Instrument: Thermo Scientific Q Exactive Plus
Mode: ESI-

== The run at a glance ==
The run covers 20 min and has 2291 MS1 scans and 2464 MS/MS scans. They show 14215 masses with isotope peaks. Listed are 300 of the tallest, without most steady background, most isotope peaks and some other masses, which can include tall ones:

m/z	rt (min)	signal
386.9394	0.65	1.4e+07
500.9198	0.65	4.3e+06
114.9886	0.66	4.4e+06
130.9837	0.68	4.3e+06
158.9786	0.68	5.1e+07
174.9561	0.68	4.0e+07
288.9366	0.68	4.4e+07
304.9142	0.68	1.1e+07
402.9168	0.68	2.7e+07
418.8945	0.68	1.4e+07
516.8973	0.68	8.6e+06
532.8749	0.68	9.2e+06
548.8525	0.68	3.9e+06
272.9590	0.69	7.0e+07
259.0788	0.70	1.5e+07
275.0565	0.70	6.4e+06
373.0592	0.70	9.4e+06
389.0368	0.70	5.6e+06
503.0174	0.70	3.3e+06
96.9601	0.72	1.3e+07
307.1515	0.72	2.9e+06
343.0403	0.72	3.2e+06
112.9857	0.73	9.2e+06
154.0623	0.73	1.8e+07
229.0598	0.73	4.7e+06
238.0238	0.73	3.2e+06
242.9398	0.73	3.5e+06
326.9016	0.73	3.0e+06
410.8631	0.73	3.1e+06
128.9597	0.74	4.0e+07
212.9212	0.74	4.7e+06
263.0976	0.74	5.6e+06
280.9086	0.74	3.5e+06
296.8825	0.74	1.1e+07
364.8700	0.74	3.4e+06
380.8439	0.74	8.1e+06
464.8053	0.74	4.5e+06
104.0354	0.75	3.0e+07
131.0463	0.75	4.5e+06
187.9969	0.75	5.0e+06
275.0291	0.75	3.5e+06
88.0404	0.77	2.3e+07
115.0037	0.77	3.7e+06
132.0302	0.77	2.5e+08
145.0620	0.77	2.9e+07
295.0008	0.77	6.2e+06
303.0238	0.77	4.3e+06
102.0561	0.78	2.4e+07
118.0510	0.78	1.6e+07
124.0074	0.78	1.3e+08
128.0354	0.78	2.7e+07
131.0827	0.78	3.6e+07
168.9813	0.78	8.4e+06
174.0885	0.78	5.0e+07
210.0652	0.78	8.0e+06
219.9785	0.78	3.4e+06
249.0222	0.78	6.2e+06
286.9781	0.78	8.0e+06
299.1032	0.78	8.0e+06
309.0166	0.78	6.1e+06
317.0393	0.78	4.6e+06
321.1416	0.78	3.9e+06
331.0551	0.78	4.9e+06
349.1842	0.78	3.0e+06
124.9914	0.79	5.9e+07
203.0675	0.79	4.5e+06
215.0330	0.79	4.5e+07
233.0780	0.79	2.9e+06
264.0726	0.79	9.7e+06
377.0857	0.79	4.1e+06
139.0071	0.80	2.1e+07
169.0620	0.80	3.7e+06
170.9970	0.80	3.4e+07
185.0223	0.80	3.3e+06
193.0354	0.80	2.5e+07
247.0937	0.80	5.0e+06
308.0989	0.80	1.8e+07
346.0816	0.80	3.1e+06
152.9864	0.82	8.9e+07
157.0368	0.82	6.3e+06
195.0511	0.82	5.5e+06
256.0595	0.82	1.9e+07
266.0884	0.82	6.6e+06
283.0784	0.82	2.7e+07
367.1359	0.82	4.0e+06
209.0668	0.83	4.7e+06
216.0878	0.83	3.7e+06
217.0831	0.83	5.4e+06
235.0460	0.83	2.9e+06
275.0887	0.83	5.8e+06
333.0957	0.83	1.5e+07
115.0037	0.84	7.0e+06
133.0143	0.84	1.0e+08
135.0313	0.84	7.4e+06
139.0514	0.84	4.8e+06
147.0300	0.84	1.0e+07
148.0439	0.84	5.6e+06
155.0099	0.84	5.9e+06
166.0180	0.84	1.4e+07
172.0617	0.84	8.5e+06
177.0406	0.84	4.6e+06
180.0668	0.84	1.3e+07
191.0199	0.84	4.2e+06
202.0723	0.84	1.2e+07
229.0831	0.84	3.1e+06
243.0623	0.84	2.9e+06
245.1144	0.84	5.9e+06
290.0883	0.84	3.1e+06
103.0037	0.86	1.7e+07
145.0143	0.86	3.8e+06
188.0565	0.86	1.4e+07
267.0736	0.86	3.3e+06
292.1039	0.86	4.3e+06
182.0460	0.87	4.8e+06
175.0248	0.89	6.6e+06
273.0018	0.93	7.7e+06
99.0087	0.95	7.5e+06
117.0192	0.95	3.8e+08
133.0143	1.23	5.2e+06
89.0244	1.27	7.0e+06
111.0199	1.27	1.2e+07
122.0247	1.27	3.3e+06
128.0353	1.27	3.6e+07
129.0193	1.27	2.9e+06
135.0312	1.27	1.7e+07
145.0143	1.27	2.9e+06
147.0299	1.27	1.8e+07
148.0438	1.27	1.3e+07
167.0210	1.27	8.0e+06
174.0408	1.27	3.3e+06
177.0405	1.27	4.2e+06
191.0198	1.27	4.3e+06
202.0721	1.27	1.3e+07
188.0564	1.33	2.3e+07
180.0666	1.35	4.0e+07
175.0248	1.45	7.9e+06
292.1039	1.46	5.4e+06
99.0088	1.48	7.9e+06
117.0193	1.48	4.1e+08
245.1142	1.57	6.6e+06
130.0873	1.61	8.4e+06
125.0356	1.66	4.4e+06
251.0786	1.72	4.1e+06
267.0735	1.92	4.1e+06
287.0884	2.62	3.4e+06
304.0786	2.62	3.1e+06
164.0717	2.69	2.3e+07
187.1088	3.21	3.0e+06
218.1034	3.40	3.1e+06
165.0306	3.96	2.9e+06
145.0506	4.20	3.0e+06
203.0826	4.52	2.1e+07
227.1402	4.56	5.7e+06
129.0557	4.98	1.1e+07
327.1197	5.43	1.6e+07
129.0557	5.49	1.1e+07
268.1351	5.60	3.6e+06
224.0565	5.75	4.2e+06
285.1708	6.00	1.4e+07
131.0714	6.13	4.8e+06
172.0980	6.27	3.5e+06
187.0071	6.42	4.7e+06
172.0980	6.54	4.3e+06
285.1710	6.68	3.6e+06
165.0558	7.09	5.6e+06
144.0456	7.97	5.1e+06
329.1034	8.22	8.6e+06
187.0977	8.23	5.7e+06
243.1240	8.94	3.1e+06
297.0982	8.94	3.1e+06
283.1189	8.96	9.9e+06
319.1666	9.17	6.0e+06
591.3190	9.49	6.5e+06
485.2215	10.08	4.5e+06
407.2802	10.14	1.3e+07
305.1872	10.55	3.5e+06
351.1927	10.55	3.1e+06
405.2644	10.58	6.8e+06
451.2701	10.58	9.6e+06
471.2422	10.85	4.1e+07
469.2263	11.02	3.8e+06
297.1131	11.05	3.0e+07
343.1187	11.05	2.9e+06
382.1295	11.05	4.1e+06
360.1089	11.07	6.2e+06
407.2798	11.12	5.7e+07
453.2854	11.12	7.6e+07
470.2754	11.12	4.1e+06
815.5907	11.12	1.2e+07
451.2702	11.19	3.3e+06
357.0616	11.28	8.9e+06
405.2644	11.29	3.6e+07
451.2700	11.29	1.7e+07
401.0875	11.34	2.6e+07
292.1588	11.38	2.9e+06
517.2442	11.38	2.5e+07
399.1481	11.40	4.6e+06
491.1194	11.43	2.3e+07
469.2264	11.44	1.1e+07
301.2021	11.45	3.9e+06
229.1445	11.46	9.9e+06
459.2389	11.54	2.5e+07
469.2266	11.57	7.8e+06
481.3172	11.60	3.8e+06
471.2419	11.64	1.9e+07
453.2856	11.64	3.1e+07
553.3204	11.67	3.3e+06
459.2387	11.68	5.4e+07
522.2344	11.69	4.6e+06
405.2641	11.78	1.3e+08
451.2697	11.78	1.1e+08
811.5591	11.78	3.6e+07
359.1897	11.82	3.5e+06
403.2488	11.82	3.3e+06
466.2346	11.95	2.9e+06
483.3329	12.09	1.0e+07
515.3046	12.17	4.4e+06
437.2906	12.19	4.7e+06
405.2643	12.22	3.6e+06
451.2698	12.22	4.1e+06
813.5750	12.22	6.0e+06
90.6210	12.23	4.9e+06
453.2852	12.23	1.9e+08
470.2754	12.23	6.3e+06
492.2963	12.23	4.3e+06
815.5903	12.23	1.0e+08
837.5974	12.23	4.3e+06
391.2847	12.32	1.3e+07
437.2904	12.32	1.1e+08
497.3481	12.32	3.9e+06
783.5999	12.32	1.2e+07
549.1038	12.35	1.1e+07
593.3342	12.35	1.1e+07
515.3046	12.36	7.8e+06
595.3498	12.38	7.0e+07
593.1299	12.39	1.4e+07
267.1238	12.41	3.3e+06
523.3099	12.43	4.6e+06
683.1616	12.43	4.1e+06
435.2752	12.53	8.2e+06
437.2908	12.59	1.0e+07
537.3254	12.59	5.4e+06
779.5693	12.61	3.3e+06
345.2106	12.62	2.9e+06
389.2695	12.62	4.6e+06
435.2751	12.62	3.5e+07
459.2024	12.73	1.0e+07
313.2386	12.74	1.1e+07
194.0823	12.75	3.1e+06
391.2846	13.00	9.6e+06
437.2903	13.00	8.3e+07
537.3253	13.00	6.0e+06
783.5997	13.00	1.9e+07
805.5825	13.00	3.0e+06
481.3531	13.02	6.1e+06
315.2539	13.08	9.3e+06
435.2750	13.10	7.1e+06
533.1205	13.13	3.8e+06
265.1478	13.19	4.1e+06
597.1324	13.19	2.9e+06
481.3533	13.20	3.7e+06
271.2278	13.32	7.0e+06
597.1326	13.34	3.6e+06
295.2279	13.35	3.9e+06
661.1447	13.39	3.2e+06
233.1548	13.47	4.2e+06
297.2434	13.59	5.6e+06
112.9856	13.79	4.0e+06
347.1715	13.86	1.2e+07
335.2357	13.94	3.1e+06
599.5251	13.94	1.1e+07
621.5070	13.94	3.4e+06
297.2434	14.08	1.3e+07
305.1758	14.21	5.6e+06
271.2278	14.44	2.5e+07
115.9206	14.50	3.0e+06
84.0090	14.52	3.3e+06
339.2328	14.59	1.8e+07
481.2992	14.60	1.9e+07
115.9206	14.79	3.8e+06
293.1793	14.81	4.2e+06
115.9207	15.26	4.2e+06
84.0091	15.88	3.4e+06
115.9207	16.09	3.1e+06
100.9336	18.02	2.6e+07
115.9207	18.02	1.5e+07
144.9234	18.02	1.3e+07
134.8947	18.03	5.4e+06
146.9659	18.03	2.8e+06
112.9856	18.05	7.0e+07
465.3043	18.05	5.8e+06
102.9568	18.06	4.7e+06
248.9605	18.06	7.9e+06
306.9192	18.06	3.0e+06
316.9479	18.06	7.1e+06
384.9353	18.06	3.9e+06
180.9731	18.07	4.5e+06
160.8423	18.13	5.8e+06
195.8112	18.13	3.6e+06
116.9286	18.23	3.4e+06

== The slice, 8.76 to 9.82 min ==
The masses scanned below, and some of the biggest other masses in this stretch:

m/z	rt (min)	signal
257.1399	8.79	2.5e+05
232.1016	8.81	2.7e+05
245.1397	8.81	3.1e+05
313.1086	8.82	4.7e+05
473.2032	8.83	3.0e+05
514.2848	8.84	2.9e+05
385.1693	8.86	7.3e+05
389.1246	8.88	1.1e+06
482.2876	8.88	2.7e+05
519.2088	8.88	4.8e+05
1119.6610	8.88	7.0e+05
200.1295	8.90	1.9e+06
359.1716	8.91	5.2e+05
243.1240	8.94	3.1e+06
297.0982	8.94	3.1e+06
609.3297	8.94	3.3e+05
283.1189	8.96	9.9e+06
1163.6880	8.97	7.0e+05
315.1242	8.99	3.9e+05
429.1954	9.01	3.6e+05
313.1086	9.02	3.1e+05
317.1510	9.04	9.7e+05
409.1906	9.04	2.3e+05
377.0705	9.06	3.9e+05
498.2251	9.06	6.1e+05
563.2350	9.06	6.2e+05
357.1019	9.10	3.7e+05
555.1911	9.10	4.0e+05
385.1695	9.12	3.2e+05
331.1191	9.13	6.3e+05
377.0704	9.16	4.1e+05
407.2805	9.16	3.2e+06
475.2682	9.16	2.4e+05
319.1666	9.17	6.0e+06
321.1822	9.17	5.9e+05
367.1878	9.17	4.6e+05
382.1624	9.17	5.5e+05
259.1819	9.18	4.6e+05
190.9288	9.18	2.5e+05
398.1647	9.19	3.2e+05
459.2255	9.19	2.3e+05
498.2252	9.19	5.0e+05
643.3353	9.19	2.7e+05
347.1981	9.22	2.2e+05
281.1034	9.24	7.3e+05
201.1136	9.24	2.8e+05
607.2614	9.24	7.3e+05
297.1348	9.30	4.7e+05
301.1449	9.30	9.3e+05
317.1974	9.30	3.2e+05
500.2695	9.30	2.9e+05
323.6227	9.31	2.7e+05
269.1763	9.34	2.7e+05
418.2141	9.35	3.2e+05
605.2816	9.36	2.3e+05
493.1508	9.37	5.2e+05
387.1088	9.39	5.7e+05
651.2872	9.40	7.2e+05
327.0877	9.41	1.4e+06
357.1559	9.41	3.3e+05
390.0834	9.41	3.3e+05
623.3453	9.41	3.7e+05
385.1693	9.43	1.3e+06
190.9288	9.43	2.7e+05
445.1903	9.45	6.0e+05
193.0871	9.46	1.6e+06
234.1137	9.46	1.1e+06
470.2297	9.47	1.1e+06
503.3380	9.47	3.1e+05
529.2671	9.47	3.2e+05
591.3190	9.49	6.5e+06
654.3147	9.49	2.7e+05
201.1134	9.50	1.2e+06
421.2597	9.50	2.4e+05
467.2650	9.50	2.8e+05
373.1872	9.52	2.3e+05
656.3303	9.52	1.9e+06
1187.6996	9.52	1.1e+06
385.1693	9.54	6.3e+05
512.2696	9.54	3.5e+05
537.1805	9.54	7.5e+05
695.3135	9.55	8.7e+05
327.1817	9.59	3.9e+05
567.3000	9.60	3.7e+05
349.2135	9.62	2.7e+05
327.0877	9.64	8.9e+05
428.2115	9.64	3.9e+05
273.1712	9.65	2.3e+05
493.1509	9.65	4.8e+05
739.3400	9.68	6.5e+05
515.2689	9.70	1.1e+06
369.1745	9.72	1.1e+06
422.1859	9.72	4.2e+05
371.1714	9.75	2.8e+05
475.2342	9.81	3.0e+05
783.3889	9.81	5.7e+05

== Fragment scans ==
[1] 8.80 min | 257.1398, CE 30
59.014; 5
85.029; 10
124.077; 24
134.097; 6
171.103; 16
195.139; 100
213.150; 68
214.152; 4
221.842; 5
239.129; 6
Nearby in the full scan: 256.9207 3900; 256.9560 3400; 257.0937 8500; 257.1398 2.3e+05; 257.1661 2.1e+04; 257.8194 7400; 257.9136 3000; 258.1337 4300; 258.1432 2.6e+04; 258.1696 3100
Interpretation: C13H21O5-; most likely C13H22O5 as [M-H]-. No structure assigned.
Peak formulas, by exact mass:
59.014 C2H3O2-
85.029 C4H5O2-
171.103 C9H15O3- (loss of C4H6O2)
195.139 C12H19O2- (loss of CH2O3)
213.150 C12H21O3- (loss of CO2)
239.129 C13H19O4- (loss of H2O)

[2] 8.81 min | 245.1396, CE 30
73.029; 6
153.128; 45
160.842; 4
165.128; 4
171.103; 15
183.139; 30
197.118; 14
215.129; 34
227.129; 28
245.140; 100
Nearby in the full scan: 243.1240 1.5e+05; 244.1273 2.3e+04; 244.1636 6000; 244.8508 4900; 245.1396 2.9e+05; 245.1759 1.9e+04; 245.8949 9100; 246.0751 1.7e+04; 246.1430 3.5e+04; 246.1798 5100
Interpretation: Composition C12H21O5-; not identified further.
Peak formulas, by exact mass:
73.029 C3H5O2-
153.128 C10H17O- (loss of C2H4O4)
165.128 C11H17O- (loss of CH4O4)
171.103 C9H15O3- (loss of C3H6O2)
183.139 C11H19O2- (loss of CH2O3)
197.118 C11H17O3- (loss of CH4O2)
215.129 C11H19O4- (loss of CH2O)
227.129 C12H19O4- (loss of H2O)
245.140 C12H21O5- precursor

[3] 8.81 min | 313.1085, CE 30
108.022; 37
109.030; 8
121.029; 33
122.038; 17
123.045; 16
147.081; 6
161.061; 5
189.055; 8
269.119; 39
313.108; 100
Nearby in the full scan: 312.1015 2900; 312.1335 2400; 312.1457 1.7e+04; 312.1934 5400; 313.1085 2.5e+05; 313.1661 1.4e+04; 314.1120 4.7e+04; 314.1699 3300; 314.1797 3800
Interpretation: Composition C18H17O5-; not identified further.
Peak formulas, by exact mass:
108.022 C6H4O2-•
109.030 C6H5O2-
121.029 C7H5O2-
122.038 C7H6O2-•
123.045 C7H7O2-
147.081 C10H11O-
161.061 C10H9O2-
189.055 C11H9O3-
269.119 C17H17O3- (loss of CO2)
313.108 C18H17O5- precursor

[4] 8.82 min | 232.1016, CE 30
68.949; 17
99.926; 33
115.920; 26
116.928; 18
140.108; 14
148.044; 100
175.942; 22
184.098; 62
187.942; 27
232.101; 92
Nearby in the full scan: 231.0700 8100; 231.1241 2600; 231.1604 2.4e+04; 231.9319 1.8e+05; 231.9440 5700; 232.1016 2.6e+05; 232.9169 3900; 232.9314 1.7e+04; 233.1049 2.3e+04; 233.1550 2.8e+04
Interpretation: C10H18NO3S-; most likely C10H19NO3S as [M-H]-. No structure assigned. Likely class: Carboxylic acids and derivatives.
Peak formulas, by exact mass:
140.108 C8H14NO- (loss of C2H4O2S)
148.044 C5H10NO2S- (loss of C5H8O)
184.098 C9H14NO3- (loss of CH4S)
232.101 C10H18NO3S- precursor
Candidates for C10H19NO3S [M-H]-, with the chance of each:
0.11 Met-C5:0, CCCCC(=O)NC(CCSC)C(=O)O (in silico)
0.07 2-(3-methylbutanoylamino)-4-methylsulfanylbutanoic acid, CSCCC(NC(=O)CC(C)C)C(=O)O (in silico)
0.82 not listed

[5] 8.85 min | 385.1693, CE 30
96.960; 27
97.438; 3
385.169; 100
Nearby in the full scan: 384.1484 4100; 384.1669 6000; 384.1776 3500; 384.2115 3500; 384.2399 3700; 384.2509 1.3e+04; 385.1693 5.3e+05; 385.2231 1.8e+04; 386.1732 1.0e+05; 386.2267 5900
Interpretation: Best ion formula, uncertain: C19H29O6S-. This ion alone may not settle the call.
Peak formulas, by exact mass:
96.960 HO4S-
385.169 C19H29O6S- precursor

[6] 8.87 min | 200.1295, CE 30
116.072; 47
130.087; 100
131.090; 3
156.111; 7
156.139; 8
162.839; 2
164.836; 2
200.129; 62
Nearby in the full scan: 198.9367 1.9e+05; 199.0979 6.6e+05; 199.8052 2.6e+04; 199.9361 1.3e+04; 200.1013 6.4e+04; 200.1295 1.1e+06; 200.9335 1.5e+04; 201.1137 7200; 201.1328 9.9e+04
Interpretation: C10H18NO3-; most likely C10H19NO3 as [M-H]-. No structure assigned. Likely class: Carboxylic acids and derivatives.
Peak formulas, by exact mass:
116.072 C5H10NO2- (loss of C5H8O)
130.087 C6H12NO2- (loss of C4H6O)
156.139 C9H18NO- (loss of CO2)
200.129 C10H18NO3- precursor
Candidates for C10H19NO3 [M-H]-, with the chance of each:
0.18 C4:0 N-Acyl Leucine, CCCC(=O)NC(CC(C)C)C(=O)O
0.03 N-butyryl-isoleucine, CCCC(=O)NC(C(=O)O)C(C)CC
0.79 not listed

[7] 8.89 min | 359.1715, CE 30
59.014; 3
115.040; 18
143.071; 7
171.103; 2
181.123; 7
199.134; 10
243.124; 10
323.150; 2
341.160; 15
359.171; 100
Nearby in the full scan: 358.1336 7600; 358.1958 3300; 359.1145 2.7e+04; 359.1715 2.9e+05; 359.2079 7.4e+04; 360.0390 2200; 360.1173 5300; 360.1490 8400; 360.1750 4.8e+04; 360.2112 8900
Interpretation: C17H27O8-; most likely C17H28O8 as [M-H]-. No structure assigned.
Peak formulas, by exact mass:
59.014 C2H3O2-
115.040 C5H7O3-
143.071 C7H11O3-
171.103 C9H15O3-
181.123 C11H17O2-
199.134 C11H19O3-
243.124 C12H19O5-
323.150 C17H23O6- (loss of 2 H2O)
341.160 C17H25O7- (loss of H2O)
359.171 C17H27O8- precursor

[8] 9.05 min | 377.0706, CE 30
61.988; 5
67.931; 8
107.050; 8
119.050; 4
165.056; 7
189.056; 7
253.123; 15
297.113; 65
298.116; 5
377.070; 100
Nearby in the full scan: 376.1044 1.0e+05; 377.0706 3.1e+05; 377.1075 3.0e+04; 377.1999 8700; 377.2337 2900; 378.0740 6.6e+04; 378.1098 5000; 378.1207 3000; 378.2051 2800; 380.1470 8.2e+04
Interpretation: C18H17O7S-; most likely C18H18O7S as [M-H]-. No structure assigned.
Peak formulas, by exact mass:
107.050 C7H7O-
119.050 C8H7O-
165.056 C9H9O3-
189.056 C11H9O3-
253.123 C17H17O2-
297.113 C18H17O4- (loss of SO3)
377.070 C18H17O7S- precursor
Candidates for C18H18O7S [M-H]-, with the chance of each:
0.39 Enterolactone 3''-sulfate, O=C1OCC(Cc2cccc(OS(=O)(=O)O)c2)C1Cc1cccc(O)c1
0.33 Enterolactone 3'-sulfate, O=C1OCC(Cc2cccc(O)c2)C1Cc1cccc(OS(=O)(=O)O)c1
0.28 not listed

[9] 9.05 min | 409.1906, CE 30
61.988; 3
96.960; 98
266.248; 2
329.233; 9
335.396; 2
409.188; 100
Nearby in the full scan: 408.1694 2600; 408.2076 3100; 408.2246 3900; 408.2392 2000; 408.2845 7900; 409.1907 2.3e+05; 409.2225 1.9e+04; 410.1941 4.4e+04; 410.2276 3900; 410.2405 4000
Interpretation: Best ion formula, uncertain: C18H33O8S-.
Peak formulas, by exact mass:
96.960 HO4S-
329.233 C18H33O5- (loss of SO3)
409.188 C18H33O8S- precursor

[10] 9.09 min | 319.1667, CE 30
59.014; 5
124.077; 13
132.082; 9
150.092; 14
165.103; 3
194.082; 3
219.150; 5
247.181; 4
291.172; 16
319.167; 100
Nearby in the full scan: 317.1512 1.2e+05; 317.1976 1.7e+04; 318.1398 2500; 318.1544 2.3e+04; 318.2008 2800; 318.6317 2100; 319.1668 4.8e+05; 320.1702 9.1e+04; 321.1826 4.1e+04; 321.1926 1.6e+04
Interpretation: Composition C17H23N2O4-; not identified further.
Peak formulas, by exact mass:
59.014 C2H3O2-
124.077 C7H10NO-
132.082 C9H10N-
150.092 C9H12NO-
165.103 C9H13N2O-
194.082 C10H12NO3-
219.150 C13H19N2O-
247.181 C15H23N2O- (loss of C2O3)
291.172 C16H23N2O3- (loss of CO)
319.167 C17H23N2O4- precursor

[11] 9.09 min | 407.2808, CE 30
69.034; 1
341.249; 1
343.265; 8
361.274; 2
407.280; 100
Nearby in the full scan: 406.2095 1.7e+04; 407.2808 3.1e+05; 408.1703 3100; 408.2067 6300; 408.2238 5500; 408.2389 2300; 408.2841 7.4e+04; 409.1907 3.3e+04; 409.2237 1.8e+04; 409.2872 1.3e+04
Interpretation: Composition C24H39O5-; not identified further. Likely class: Steroids and steroid derivatives.
Peak formulas, by exact mass:
69.034 C4H5O-
341.249 C23H33O2-
343.265 C23H35O2- (loss of CH2O2 + H2O)
361.274 C23H37O3- (loss of CH2O2)
407.280 C24H39O5- precursor

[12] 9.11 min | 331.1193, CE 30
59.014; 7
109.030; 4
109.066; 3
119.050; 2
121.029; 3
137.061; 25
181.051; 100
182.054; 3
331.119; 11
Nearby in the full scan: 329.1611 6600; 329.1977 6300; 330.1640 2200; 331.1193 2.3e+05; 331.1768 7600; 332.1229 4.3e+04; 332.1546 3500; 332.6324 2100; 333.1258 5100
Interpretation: C18H19O6-; most likely C18H20O6 as [M-H]-. No structure assigned.
Peak formulas, by exact mass:
59.014 C2H3O2-
137.061 C8H9O2-
181.051 C9H9O4-
331.119 C18H19O6- precursor

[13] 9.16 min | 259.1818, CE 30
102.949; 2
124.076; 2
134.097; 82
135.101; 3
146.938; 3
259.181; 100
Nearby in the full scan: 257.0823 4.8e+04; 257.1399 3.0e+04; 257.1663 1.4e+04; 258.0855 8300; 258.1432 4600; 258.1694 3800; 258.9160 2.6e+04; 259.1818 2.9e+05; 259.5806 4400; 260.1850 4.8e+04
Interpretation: Composition C16H23N2O-; not identified further.
Peak formulas, by exact mass:
134.097 C9H12N-
259.181 C16H23N2O- precursor

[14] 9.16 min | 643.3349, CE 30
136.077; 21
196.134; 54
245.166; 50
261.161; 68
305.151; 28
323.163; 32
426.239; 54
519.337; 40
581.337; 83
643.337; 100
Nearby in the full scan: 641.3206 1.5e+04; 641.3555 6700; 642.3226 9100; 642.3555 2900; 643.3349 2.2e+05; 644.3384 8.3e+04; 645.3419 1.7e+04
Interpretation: Formula only (level 4): C32H46F2N8O2S, [M-H]-.
Peak formulas, by exact mass:
196.134 C11H18NO2-
581.337 C30H45N8O2S- (loss of C2F2)
643.337 C32H45F2N8O2S- precursor

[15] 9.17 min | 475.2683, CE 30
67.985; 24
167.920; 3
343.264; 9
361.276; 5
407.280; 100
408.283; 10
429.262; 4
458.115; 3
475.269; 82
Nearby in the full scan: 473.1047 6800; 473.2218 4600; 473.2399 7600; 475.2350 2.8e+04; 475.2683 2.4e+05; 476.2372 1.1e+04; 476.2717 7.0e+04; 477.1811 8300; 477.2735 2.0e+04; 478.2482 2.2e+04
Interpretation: Composition C25H40NaO7-; not identified further. This ion alone may not settle the call.
Peak formulas, by exact mass:
343.264 C23H35O2-
407.280 C24H39O5- (loss of CHNaO2)
475.269 C25H40NaO7- precursor

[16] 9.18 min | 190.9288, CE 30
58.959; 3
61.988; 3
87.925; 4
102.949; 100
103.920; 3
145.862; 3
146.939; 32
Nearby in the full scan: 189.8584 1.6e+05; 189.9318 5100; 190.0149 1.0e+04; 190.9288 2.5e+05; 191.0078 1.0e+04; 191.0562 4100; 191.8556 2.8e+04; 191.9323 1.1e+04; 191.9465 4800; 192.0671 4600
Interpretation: Likely inorganic or metal-containing ion.

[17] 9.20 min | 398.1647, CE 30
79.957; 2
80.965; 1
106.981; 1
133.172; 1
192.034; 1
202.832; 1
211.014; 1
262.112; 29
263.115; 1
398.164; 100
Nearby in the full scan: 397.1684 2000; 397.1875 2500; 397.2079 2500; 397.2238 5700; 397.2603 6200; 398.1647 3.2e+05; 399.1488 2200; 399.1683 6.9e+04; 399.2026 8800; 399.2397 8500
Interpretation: Ion C19H28NO6S-; neutral C19H29NO6S, RDBE 6; structure open.
Peak formulas, by exact mass:
106.981 C2H3O3S-
262.112 C11H20NO4S-
398.164 C19H28NO6S- precursor

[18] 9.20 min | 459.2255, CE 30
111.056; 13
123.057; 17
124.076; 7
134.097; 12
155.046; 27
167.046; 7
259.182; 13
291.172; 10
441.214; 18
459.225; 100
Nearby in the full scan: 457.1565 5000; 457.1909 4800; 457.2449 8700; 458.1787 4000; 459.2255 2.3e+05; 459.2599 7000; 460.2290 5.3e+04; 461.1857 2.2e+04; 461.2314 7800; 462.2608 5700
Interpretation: Composition C23H31N4O6-; not identified further.
Peak formulas, by exact mass:
111.056 C5H7N2O-
123.057 C6H7N2O-
124.076 C7H10NO-
134.097 C9H12N-
155.046 C6H7N2O3-
167.046 C7H7N2O3-
259.182 C16H23N2O-
291.172 C16H23N2O3-
441.214 C23H29N4O5- (loss of H2O)
459.225 C23H31N4O6- precursor

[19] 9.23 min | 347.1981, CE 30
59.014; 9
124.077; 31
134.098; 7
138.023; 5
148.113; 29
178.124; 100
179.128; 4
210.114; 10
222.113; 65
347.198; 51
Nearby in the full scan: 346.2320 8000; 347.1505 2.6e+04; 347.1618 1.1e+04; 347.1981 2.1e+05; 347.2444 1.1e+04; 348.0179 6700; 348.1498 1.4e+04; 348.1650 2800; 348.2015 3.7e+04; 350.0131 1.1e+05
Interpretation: Best ion formula, uncertain: C19H27N2O4-.
Peak formulas, by exact mass:
59.014 C2H3O2-
124.077 C7H10NO-
134.098 C9H12N-
148.113 C10H14N-
178.124 C11H16NO-
210.114 C11H16NO3-
222.113 C12H16NO3-
347.198 C19H27N2O4- precursor

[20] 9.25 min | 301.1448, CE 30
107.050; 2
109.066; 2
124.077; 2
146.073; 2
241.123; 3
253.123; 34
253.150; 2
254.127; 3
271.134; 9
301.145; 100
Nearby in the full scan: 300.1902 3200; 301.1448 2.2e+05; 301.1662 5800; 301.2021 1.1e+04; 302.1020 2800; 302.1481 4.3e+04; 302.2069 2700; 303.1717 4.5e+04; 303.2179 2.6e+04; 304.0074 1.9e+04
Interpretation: Neutral formula C18H22O4 ([M-H]-); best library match Enterodiol, SMILES OCC(Cc1cccc(O)c1)C(CO)Cc1cccc(O)c1. Stereochemistry is not determined. Belongs to Dibenzylbutane lignans.
Peak formulas, by exact mass:
107.050 C7H7O- (piece *Cc1cccc(O)c1)
109.066 C7H9O-
241.123 C16H17O2- (loss of C2H4O2)
253.123 C17H17O2- (loss of CH4O2)
271.134 C17H19O3- (loss of CH2O)
301.145 C18H21O4- precursor

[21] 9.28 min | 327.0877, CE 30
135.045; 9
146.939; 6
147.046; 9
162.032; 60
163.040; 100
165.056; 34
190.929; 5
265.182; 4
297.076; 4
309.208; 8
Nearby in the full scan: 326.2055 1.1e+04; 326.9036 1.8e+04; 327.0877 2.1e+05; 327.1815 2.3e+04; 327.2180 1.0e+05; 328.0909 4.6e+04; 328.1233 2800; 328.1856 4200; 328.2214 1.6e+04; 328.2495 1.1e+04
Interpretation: Composition C18H15O6-; not identified further.
Peak formulas, by exact mass:
135.045 C8H7O2-
147.046 C9H7O2-
162.032 C9H6O3-•
163.040 C9H7O3-
165.056 C9H9O3-

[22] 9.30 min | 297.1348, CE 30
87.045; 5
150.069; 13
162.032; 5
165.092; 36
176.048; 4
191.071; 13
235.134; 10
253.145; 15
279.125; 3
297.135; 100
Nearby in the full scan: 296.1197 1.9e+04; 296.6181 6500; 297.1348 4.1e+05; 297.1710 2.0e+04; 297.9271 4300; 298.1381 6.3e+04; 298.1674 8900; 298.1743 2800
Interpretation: C15H21O6-; most likely C15H22O6 as [M-H]-. No structure assigned.
Peak formulas, by exact mass:
87.045 C4H7O2-
150.069 C9H10O2-•
162.032 C9H6O3-•
165.092 C10H13O2-
176.048 C10H8O3-•
191.071 C11H11O3-
235.134 C14H19O3- (loss of CH2O3)
253.145 C14H21O4- (loss of CO2)
297.135 C15H21O6- precursor

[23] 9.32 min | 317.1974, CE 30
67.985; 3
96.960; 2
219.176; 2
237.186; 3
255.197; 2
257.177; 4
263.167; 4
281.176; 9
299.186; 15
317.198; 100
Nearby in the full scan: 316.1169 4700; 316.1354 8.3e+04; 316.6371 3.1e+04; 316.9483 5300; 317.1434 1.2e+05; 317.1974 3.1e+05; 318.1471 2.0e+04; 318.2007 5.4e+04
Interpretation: Composition C16H29O6-; not identified further. Likely class: Fatty Acyls.
Peak formulas, by exact mass:
219.176 C15H23O-
237.186 C15H25O2- (loss of CH4O4)
257.177 C14H25O4- (loss of C2H4O2)
281.176 C16H25O4- (loss of 2 H2O)
299.186 C16H27O5- (loss of H2O)
317.198 C16H29O6- precursor

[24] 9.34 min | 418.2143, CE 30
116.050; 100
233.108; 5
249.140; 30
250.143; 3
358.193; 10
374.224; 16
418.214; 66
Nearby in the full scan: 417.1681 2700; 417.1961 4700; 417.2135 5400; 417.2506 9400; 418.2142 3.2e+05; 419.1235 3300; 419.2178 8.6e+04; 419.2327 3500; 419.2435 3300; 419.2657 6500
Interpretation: Composition C25H28N3O3-; not identified further.
Peak formulas, by exact mass:
116.050 C8H6N-
233.108 C16H13N2-
249.140 C17H17N2-
358.193 C23H24N3O- (loss of C2H4O2)
374.224 C24H28N3O- (loss of CO2)
418.214 C25H28N3O3- precursor

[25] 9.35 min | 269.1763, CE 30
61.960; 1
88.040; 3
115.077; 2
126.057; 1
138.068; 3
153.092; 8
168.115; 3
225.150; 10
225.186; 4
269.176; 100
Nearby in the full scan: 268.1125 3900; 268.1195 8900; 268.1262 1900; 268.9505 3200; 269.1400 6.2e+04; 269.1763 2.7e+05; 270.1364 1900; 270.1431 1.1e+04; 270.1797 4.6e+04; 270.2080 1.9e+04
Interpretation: C15H25O4-; most likely C15H26O4 as [M-H]-. No structure assigned.
Peak formulas, by exact mass:
115.077 C6H11O2-
138.068 C8H10O2-•
153.092 C9H13O2-
225.150 C13H21O3- (loss of C2H4O)
225.186 C14H25O2- (loss of CO2)
269.176 C15H25O4- precursor

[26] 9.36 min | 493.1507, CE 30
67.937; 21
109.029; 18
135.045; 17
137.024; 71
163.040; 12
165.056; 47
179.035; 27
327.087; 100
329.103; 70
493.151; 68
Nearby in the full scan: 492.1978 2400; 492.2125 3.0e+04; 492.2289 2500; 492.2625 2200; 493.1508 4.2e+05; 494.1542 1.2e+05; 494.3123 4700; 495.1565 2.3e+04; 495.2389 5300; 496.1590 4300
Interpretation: Composition C27H25O9-; not identified further.
Peak formulas, by exact mass:
109.029 C6H5O2-
135.045 C8H7O2-
137.024 C7H5O3-
163.040 C9H7O3-
165.056 C9H9O3-
179.035 C9H7O4-
327.087 C18H15O6-
329.103 C18H17O6-
493.151 C27H25O9- precursor

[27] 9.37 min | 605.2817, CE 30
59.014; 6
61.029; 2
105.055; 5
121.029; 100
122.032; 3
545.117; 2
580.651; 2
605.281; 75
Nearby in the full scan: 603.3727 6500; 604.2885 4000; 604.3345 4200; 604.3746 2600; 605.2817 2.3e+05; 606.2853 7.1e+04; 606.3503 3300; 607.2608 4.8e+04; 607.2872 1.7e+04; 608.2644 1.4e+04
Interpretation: C28H45O14- fits the precursor's mass; [M-H]- of C28H46O14. Structure not assigned.
Peak formulas, by exact mass:
59.014 C2H3O2-
105.055 C4H9O3-
121.029 C7H5O2-
605.281 C28H45O14- precursor

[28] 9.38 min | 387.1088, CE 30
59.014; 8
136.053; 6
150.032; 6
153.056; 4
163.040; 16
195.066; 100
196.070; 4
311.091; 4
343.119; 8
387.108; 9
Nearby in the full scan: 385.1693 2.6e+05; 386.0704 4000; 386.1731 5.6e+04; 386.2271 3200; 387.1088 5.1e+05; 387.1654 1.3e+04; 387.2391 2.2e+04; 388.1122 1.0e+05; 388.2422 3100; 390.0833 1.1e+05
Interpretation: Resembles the [M-H]- spectrum of [(1R)-1,4-dihydroxy-6-methoxy-3-oxo-1H-2-benzofuran-5-yl]methyl 2-hydroxy-4-methoxy-3,6-dimethylbenzoate (COc1cc(C)c(C(=O)OCc2c(OC)cc3c(c2O)C(=O)OC3O)c(O)c1C, m/z 403.1035); the precursor differs by -O. 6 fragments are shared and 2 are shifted. So [M-H]- of C20H20O8. Suggests one oxygen fewer (a deoxy form). The formula is firmer than the structure.
Peak formulas, by exact mass:
163.040 C9H7O3-
195.066 C10H11O4-
343.119 C19H19O6- (loss of CO2)
387.108 C20H19O8- precursor

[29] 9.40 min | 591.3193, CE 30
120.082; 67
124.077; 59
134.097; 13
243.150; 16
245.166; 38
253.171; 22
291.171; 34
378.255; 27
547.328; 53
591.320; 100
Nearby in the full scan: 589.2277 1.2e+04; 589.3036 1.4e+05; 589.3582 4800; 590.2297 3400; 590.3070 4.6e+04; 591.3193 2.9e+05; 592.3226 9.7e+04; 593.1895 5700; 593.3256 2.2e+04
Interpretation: C33H43N4O6-; most likely C33H44N4O6 as [M-H]-. No structure assigned. Likely class: Tetrapyrroles and derivatives.
Peak formulas, by exact mass:
120.082 C8H10N-
124.077 C7H10NO-
134.097 C9H12N-
243.150 C15H19N2O-
245.166 C15H21N2O-
253.171 C17H21N2-
291.171 C16H23N2O3-
378.255 C24H32N3O-
547.328 C32H43N4O4- (loss of CO2)
591.320 C33H43N4O6- precursor
Candidates for C33H44N4O6 [M-H]-, with the chance of each:
0.42 Urobilinogen, CCC1=C(C)C(Cc2[nH]c(Cc3[nH]c(CC4NC(=O)C(C)=C4CC)c(C)c3CCC(=O)O)c(CCC(=O)O)c2C)NC1=O
0.58 not listed

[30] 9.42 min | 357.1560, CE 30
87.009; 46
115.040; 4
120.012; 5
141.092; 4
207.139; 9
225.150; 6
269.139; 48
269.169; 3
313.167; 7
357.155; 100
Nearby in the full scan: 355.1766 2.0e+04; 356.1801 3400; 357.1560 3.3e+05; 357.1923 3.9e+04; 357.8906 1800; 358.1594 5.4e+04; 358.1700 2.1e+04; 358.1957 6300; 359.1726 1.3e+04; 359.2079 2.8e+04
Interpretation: Composition C17H25O8-; not identified further.
Peak formulas, by exact mass:
87.009 C3H3O3-
115.040 C5H7O3-
141.092 C8H13O2-
207.139 C13H19O2-
225.150 C13H21O3-
269.139 C14H21O5- (loss of C3H4O3)
357.155 C17H25O8- precursor

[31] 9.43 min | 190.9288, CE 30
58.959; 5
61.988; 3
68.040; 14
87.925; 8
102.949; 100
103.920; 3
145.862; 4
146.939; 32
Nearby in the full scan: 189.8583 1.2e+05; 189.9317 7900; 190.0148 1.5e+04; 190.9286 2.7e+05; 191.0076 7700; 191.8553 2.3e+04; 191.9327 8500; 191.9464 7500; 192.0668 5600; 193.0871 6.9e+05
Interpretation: Likely inorganic or metal-containing ion.

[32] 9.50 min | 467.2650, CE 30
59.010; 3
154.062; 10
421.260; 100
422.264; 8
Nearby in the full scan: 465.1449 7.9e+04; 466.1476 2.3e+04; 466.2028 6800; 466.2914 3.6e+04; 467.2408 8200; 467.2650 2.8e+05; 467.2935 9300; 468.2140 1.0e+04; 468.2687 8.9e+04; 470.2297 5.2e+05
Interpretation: Composition C25H39O8-; not identified further.
Peak formulas, by exact mass:
421.260 C24H37O6- (loss of CH2O2)

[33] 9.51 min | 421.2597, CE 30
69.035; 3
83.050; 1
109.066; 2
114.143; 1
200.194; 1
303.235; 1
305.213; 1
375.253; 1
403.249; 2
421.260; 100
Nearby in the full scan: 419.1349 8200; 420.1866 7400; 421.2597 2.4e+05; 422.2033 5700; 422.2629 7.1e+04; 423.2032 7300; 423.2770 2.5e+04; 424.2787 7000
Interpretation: Composition C24H37O6-; not identified further.
Peak formulas, by exact mass:
69.035 C4H5O-
83.050 C5H7O-
109.066 C7H9O-
305.213 C19H29O3-
375.253 C23H35O4- (loss of CH2O2)
403.249 C24H35O5- (loss of H2O)
421.260 C24H37O6- precursor

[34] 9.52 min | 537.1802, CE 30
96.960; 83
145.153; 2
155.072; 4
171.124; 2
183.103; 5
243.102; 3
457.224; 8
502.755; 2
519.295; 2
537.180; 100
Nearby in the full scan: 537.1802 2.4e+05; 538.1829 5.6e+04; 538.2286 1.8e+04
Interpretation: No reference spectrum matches. Ranked ion formulas (unconfirmed): C26H33O10S-, score 0.20.

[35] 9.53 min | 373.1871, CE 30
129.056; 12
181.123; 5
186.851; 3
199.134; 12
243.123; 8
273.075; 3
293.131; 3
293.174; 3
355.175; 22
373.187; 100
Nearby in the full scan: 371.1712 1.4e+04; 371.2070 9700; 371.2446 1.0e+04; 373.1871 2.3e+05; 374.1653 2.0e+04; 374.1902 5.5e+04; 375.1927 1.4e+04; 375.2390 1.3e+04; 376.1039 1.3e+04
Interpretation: Composition C18H29O8-; not identified further.
Peak formulas, by exact mass:
129.056 C6H9O3-
181.123 C11H17O2-
199.134 C11H19O3-
243.123 C12H19O5-
355.175 C18H27O7- (loss of H2O)
373.187 C18H29O8- precursor

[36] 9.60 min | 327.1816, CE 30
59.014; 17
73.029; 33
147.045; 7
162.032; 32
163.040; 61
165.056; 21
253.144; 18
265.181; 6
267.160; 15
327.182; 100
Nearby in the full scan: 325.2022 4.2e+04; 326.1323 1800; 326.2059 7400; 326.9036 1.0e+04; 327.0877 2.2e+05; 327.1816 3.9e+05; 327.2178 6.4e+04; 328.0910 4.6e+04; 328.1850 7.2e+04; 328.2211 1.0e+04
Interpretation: Composition C17H27O6-; not identified further.
Peak formulas, by exact mass:
59.014 C2H3O2-
73.029 C3H5O2-
147.045 C9H7O2-
162.032 C9H6O3-•
163.040 C9H7O3-
165.056 C9H9O3-
253.144 C14H21O4- (loss of C3H6O2)
265.181 C16H25O3- (loss of CH2O3)
267.160 C15H23O4- (loss of C2H4O2)
327.182 C17H27O6- precursor

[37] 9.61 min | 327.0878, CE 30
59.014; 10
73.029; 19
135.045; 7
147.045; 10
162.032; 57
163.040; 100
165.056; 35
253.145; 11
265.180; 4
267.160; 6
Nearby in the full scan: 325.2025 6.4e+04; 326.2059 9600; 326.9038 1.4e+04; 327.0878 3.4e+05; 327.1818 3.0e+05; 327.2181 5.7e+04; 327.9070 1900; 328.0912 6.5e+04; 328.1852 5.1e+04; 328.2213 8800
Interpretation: Composition C18H15O6-; not identified further.
Peak formulas, by exact mass:
59.014 C2H3O2-
73.029 C3H5O2-
135.045 C8H7O2-
147.045 C9H7O2-
162.032 C9H6O3-•
163.040 C9H7O3-
165.056 C9H9O3-

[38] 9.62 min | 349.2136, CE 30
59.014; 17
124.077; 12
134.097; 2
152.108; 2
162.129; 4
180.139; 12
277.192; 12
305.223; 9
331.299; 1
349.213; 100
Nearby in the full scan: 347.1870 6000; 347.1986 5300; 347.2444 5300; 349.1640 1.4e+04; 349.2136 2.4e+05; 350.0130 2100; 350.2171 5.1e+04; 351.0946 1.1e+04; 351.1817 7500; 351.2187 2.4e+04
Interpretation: Best ion formula, uncertain: C19H29N2O4-.
Peak formulas, by exact mass:
59.014 C2H3O2-
124.077 C7H10NO-
134.097 C9H12N-
152.108 C9H14NO-
162.129 C11H16N-
180.139 C11H18NO-
277.192 C16H25N2O2- (loss of C3H4O2)
305.223 C18H29N2O2- (loss of CO2)
349.213 C19H29N2O4- precursor

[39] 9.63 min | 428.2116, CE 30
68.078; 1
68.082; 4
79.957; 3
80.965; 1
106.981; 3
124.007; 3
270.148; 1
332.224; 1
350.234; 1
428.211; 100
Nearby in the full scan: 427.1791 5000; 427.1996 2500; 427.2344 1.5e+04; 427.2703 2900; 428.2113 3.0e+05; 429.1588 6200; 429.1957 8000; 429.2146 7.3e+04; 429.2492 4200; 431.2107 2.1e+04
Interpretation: Best ion formula, uncertain: C21H34NO6S-.
Peak formulas, by exact mass:
80.965 HO3S-
106.981 C2H3O3S-
124.007 C2H6NO3S-
270.148 C14H22O5-•
350.234 C20H32NO4- (loss of CH2O2S)
428.211 C21H34NO6S- precursor

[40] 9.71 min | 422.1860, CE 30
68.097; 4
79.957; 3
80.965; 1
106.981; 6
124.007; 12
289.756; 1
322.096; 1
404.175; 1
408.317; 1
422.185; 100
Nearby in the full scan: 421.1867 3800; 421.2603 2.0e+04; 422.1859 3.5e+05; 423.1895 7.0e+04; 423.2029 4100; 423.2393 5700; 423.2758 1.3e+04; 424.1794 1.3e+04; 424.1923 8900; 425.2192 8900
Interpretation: C18H32NO8S-; most likely C18H33NO8S as [M-H]-. No structure assigned.
Peak formulas, by exact mass:
80.965 HO3S-
106.981 C2H3O3S-
124.007 C2H6NO3S-
322.096 C12H20NO7S-
404.175 C18H30NO7S- (loss of H2O)
422.185 C18H32NO8S- precursor

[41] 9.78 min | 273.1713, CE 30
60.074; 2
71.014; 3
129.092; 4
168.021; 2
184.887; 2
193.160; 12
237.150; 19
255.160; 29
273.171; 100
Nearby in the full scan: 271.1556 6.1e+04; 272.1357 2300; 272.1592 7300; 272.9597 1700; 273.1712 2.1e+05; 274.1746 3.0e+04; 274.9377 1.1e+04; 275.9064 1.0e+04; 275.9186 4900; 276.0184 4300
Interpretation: C14H25O5-; most likely C14H26O5 as [M-H]-. No structure assigned. Likely class: Fatty Acyls.
Peak formulas, by exact mass:
71.014 C3H3O2-
129.092 C7H13O2-
193.160 C13H21O- (loss of CH4O4)
237.150 C14H21O3- (loss of 2 H2O)
255.160 C14H23O4- (loss of H2O)
273.171 C14H25O5- precursor
Candidates for C14H26O5 [M-H]-, with the chance of each:
0.28 7-hydroxytetradecanedioic acid, O=C(O)CCCCCCC(O)CCCCCC(=O)O
0.06 5-hydroxytetradecanedioic acid, O=C(O)CCCCCCCCC(O)CCCC(=O)O
0.03 O=C(O)CCCCCCCC(O)CCCCC(=O)O (in silico)
0.63 not listed

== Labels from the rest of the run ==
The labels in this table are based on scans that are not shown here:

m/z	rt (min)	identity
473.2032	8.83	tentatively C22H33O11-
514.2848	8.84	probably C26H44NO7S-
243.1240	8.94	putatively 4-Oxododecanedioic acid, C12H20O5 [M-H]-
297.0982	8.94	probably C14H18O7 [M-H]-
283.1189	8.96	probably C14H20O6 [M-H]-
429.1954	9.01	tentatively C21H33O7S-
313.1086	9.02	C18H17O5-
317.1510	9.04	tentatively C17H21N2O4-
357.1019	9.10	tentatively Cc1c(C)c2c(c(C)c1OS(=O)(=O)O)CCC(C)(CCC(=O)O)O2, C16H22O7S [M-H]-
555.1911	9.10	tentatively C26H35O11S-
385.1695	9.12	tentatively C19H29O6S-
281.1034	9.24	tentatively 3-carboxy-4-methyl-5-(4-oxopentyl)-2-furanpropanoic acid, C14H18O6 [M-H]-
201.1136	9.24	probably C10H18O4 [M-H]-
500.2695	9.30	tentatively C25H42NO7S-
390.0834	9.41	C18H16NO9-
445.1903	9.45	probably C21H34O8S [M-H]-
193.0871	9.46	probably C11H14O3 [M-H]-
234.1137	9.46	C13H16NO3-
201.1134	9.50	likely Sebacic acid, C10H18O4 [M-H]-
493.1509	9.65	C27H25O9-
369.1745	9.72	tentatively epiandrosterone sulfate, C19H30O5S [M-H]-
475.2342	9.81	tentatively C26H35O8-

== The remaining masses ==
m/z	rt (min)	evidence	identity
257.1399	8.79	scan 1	probably C13H22O5 [M-H]-
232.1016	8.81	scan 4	probably C10H19NO3S [M-H]-
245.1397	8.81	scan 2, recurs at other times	C12H21O5- (perhaps background, or a peak's tail)
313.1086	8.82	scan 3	C18H17O5-
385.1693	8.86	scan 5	tentatively C19H29O6S-
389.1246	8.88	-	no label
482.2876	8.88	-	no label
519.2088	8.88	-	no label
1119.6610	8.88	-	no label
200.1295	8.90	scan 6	probably C10H19NO3 [M-H]-
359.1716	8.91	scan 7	probably C17H28O8 [M-H]-
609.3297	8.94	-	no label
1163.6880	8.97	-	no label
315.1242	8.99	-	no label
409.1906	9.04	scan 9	tentatively C18H33O8S-
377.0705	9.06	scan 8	probably C18H18O7S [M-H]-
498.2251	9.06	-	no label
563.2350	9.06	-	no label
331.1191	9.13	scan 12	probably C18H20O6 [M-H]-
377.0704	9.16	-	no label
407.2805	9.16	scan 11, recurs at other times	C24H39O5- (perhaps background, or a peak's tail)
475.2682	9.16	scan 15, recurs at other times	probably C25H40NaO7- (perhaps background, or a peak's tail)
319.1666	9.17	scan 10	C17H23N2O4-
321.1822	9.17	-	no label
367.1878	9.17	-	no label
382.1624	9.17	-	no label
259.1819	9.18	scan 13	C16H23N2O-
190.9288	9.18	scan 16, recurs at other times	probably an inorganic or metal-containing ion (perhaps background, or a peak's tail)
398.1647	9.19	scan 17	C19H28NO6S-
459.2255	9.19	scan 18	C23H31N4O6-
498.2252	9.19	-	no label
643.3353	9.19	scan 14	probably C32H46F2N8O2S [M-H]-
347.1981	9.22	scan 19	tentatively C19H27N2O4-
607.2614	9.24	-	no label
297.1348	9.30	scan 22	probably C15H22O6 [M-H]-
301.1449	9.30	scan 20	putatively Enterodiol, C18H22O4 [M-H]-
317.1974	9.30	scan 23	C16H29O6-
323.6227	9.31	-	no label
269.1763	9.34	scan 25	probably C15H26O4 [M-H]-
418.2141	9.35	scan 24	C25H28N3O3-
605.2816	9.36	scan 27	probably C28H46O14 [M-H]-
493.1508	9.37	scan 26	C27H25O9-
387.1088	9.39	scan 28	probably C20H20O8 [M-H]-
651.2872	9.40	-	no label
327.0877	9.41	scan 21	C18H15O6-
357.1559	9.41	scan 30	C17H25O8-
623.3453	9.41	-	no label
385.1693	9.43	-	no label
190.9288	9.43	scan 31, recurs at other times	probably an inorganic or metal-containing ion (perhaps background, or a peak's tail)
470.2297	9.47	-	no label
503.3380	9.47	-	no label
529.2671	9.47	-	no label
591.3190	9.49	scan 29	probably C33H44N4O6 [M-H]-
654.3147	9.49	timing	probably [M+NO3]- of the molecule that gives 591.3190 (C33H44N4O6)
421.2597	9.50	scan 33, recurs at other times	C24H37O6- (perhaps background, or a peak's tail)
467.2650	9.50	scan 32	C25H39O8-
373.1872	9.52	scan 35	C18H29O8-
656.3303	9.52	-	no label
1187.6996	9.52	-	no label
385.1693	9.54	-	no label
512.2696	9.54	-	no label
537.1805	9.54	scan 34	no label
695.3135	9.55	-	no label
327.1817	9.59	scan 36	C17H27O6-
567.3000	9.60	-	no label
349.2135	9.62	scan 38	tentatively C19H29N2O4-
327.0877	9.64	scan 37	C18H15O6-
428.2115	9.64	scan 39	tentatively C21H34NO6S-
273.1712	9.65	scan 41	probably C14H26O5 [M-H]-
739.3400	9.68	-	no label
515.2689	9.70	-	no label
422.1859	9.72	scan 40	probably C18H33NO8S [M-H]-
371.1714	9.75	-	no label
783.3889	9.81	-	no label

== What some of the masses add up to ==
- At 9.49 min, 2 masses probably come from one molecule, C33H44N4O6: 591.3190 [M-H]- and 654.3147 [M+NO3]-.